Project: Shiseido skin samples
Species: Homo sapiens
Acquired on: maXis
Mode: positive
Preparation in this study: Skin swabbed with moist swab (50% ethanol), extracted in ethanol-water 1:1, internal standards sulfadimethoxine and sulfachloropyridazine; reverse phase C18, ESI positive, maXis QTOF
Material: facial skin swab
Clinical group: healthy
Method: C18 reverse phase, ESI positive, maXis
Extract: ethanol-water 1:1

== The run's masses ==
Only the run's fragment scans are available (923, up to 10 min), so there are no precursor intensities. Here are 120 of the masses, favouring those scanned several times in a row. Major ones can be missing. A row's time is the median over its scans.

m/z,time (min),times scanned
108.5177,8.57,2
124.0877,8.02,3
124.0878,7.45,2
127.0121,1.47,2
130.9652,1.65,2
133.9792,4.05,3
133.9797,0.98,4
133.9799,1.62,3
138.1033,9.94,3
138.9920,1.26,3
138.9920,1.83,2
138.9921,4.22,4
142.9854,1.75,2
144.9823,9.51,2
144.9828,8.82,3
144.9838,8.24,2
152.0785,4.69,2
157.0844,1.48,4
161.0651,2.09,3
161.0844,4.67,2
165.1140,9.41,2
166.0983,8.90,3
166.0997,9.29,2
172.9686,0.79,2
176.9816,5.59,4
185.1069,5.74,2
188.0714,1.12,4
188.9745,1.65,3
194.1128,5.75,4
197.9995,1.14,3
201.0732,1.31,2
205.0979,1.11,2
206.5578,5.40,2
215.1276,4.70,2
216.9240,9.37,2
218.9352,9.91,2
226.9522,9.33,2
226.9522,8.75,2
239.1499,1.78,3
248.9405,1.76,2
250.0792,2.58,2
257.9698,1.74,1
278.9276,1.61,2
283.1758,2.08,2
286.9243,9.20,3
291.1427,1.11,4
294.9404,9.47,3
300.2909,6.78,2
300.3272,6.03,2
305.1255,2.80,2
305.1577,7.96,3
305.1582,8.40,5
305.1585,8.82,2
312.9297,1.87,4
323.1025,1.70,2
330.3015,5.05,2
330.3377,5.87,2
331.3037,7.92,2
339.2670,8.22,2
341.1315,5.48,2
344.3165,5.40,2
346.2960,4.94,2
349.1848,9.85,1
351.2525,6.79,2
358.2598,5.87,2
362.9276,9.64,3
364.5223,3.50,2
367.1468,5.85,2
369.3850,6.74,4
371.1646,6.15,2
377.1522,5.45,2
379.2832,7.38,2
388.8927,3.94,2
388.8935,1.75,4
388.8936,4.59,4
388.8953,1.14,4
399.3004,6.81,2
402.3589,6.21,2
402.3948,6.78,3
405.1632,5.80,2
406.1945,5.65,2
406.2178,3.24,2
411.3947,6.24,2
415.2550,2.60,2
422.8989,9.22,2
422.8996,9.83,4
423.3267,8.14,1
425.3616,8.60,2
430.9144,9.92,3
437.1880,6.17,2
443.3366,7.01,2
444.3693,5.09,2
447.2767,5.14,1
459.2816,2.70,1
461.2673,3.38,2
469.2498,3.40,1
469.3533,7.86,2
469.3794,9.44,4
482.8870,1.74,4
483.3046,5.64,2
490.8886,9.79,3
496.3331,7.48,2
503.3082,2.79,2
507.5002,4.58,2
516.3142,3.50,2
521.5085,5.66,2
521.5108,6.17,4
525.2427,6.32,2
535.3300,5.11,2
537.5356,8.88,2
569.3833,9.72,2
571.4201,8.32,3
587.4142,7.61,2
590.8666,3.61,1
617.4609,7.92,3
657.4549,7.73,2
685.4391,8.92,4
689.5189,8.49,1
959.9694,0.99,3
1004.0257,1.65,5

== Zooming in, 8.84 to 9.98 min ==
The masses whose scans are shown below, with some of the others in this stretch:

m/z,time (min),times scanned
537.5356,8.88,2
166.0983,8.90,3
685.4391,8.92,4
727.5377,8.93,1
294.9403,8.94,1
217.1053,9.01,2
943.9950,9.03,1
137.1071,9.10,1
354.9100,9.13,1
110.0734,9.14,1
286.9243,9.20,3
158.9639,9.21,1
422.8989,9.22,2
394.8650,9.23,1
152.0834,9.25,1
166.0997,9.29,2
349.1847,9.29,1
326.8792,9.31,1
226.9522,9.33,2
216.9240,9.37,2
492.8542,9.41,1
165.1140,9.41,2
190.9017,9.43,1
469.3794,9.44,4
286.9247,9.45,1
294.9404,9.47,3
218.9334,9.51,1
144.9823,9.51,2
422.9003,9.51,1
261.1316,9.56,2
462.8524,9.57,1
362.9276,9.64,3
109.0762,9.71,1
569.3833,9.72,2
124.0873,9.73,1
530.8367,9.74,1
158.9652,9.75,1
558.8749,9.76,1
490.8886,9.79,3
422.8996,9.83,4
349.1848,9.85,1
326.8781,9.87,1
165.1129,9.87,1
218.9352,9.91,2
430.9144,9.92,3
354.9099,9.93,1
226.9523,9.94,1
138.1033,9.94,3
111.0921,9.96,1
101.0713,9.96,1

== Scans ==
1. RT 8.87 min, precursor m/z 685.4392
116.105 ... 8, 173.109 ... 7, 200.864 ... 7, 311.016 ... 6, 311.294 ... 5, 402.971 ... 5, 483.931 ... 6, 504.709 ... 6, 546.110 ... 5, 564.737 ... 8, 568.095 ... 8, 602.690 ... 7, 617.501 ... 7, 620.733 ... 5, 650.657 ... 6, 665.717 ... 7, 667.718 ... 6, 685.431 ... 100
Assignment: Tentative composition C42H63NaO4P+. This ion alone may not settle the call.

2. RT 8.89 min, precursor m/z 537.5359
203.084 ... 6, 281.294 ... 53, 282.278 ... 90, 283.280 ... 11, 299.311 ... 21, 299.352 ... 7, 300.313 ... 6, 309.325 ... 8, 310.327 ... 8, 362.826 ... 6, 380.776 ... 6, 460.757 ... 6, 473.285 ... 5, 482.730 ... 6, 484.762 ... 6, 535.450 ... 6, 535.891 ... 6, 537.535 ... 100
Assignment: [M+H]+ of C34H68N2O2; a weak lead is N-[2-(hexadecanoylamino)ethyl]hexadecanamide, CCCCCCCCCCCCCCCC(=O)NCCNC(=O)CCCCCCCCCCCCCCC or something close to it. Likely class: Fatty Acyls. A better scan would help confirm this.
Peak formulas, by exact mass: 281.294 = C18H37N2+ | 282.278 = C18H36NO+ | 309.325 = C20H41N2+ | 537.535 = C34H69N2O2+ precursor

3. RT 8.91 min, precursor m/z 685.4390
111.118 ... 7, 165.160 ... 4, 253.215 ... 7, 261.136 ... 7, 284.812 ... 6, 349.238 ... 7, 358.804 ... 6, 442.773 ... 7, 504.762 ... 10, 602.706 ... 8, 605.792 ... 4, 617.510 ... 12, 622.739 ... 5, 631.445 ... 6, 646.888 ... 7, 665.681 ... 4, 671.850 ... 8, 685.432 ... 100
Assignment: Ion formula C42H63NaO4P+; adduct and structure open. This ion alone may not settle the call.

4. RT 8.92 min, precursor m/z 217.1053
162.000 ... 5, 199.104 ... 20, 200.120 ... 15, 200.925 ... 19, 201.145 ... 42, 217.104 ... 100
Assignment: Reads as inorganic or metal-containing ion. A better scan would help confirm this.

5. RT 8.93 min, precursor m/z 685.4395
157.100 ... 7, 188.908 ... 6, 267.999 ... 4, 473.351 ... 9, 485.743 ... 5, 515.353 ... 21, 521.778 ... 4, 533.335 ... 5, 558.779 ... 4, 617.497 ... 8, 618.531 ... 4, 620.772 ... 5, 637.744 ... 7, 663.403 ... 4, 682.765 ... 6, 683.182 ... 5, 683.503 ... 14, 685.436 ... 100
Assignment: Tentative composition C42H63NaO4P+. This ion alone may not settle the call.

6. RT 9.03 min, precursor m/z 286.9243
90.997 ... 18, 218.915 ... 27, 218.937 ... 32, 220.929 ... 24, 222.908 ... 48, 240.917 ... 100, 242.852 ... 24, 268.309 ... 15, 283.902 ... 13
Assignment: Reads as inorganic or metal-containing ion. A better scan would help confirm this.

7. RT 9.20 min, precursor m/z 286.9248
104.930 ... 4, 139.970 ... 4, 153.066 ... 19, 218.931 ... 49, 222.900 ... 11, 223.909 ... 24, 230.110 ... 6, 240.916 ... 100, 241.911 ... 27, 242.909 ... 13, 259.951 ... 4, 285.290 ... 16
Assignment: Reads as inorganic or metal-containing ion. A better scan would help confirm this.

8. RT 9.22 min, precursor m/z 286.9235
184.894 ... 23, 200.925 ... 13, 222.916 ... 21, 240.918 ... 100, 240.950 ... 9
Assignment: Tentative composition C4H6Cl2KN2O6+.
Peak formulas, by exact mass: 222.916 = C2HClKN2O6+ | 240.918 = C3H4Cl2KN2O4+

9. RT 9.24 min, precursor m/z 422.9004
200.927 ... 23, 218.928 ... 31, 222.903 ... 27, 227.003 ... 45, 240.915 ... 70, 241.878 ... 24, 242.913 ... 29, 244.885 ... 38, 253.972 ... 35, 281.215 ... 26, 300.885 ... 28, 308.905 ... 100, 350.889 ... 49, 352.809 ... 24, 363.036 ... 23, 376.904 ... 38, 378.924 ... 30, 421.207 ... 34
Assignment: Reads as inorganic or metal-containing ion. A better scan would help confirm this.

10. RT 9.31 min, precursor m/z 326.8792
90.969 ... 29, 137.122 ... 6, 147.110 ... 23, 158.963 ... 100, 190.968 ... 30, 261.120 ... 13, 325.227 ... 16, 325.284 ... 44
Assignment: Reads as inorganic or metal-containing ion. A better scan would help confirm this.

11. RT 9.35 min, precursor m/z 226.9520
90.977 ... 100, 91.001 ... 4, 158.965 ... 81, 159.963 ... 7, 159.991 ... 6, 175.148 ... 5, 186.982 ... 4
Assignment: Reads as salt cluster ion.

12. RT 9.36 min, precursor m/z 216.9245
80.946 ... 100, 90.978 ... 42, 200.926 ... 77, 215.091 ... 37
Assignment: Likely salt cluster ion: C2H2O4ClNa4+. A better scan would help confirm this.

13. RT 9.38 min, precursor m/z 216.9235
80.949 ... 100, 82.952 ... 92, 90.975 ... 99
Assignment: Likely salt cluster ion: C2O2ClF3Na3+. A better scan would help confirm this.

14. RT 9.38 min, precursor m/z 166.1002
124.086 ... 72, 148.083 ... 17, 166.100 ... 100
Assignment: Likely formula C8H11N3O ([M+H]+, ion C8H12N3O+).
Peak formulas, by exact mass: 124.086 = C6H10N3+
Chance of each structure for C8H11N3O [M+H]+: CC(=O)Nc1ccc(C)c(N)n1 (in silico), p=0.04 | CC(=O)Nc1cc(C)cc(N)n1 (in silico), p=0.03 | CC(=O)Nc1nc(N)ccc1C (in silico), p=0.03 | none of these, p=0.90

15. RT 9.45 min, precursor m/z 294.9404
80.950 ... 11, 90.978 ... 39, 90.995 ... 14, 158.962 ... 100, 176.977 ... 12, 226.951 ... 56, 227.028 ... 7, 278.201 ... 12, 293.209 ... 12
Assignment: Reads as salt cluster ion.

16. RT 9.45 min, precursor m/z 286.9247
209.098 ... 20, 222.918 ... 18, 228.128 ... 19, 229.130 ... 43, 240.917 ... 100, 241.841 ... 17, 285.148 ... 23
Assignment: Reads as inorganic or metal-containing ion. A better scan would help confirm this.

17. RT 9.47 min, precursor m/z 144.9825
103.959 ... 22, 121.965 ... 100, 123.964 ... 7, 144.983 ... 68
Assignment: Reads as inorganic or metal-containing ion.

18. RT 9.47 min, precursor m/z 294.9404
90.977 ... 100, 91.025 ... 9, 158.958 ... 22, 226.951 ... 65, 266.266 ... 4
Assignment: Reads as salt cluster ion.

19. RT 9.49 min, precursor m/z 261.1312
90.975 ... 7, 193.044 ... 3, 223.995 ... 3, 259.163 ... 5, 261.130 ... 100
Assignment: Tentative composition C10H22NaO6+. This ion alone may not settle the call.

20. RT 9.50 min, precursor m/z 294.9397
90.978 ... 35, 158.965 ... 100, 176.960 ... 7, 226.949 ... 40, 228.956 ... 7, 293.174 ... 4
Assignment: Reads as salt cluster ion.

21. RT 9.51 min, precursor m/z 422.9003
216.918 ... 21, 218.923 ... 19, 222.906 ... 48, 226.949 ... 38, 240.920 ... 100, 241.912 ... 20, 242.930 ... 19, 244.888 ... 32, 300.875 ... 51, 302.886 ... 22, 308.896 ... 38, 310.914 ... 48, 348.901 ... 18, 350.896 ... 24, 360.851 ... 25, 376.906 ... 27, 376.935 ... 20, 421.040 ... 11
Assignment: Reads as inorganic or metal-containing ion. A better scan would help confirm this.

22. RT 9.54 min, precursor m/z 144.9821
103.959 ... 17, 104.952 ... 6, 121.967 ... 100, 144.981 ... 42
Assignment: Tentative composition C5H2N2NaS+. A better scan would help confirm this. Some main peaks are unassigned, so the spectrum may be mixed.

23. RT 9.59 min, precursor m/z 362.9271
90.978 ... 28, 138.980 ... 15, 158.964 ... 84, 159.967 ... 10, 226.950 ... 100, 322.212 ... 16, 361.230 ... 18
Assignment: Reads as salt cluster ion.

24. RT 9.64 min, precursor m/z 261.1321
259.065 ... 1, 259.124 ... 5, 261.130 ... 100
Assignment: Ion formula C10H22NaO6+; adduct and structure open. This ion alone may not settle the call.

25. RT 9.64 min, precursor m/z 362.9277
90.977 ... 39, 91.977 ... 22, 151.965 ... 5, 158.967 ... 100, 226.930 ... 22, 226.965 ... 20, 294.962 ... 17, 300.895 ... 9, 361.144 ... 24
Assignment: Reads as salt cluster ion. A better scan would help confirm this.

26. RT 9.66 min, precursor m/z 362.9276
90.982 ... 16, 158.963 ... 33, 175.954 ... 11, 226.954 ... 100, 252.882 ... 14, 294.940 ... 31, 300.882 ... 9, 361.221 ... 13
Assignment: Reads as salt cluster ion. A better scan would help confirm this.

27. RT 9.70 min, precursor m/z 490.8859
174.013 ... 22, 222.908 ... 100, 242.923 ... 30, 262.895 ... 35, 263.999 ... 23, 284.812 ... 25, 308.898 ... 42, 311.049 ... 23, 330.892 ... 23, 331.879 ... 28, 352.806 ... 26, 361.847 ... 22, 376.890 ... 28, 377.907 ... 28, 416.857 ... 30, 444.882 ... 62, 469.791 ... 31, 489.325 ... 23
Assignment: Mass differences fit CH2O2 to 444.882, C5H7NO3 to 361.847.

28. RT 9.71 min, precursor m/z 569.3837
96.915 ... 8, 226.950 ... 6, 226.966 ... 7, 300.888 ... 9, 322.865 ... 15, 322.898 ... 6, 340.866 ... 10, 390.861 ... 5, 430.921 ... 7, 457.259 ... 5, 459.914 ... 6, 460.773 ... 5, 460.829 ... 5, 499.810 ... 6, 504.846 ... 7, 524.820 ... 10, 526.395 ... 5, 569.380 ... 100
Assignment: Ion formula C33H54NaO6+; adduct and structure open. This ion alone may not settle the call.

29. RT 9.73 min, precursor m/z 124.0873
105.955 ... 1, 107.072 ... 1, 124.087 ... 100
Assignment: Tentative composition C6H10N3+. A better scan would help confirm this.

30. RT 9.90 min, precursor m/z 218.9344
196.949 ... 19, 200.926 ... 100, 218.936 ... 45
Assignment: Reads as inorganic or metal-containing ion. A better scan would help confirm this.

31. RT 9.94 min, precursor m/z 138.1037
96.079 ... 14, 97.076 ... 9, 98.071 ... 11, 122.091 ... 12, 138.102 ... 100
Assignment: Ion formula C7H12N3+; adduct and structure open. A better scan would help confirm this.
Peak formulas, by exact mass: 96.079 = C6H10N+ | 97.076 = C5H9N2+ | 98.071 = C4H8N3+ | 138.102 = C7H12N3+ precursor

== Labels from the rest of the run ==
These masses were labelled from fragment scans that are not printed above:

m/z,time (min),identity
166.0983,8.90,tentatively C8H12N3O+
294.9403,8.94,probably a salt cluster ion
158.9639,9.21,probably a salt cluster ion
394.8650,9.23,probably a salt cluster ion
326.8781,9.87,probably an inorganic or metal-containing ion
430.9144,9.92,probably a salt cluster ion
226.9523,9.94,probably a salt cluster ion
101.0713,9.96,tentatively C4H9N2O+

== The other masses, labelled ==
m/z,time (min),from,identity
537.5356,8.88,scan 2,"tentatively N-[2-(hexadecanoylamino)ethyl]hexadecanamide or an isomer, C34H68N2O2 [M+H]+, usually a lab contaminant"
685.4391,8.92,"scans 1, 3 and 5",tentatively C42H63NaO4P+
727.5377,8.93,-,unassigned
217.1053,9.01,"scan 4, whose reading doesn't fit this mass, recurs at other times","unassigned (perhaps background, or a peak's tail)"
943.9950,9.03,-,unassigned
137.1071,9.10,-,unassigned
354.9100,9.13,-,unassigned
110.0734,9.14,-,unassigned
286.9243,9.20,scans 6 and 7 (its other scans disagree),probably an inorganic or metal-containing ion
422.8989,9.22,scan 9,probably an inorganic or metal-containing ion
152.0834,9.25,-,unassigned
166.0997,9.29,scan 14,probably C8H11N3O [M+H]+
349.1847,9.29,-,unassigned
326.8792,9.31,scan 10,probably an inorganic or metal-containing ion
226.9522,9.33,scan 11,probably a salt cluster ion
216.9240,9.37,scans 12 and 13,probably a salt cluster ion
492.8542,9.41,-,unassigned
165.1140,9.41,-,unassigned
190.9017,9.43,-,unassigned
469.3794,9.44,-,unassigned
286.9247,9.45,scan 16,probably an inorganic or metal-containing ion
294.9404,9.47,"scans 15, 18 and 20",probably a salt cluster ion
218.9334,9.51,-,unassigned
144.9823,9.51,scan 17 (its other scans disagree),probably an inorganic or metal-containing ion
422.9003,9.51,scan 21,probably an inorganic or metal-containing ion
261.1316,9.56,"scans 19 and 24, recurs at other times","tentatively C10H22NaO6+ (perhaps background, or a peak's tail)"
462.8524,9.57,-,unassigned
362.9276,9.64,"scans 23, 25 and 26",probably a salt cluster ion
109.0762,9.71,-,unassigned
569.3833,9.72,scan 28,probably C33H54NaO6+
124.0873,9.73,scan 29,tentatively C6H10N3+
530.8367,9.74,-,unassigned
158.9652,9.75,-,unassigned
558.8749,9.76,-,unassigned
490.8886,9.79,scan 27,unassigned
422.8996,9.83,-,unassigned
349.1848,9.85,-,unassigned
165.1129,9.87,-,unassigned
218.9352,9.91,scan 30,probably an inorganic or metal-containing ion
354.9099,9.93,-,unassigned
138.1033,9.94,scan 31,probably C7H12N3+
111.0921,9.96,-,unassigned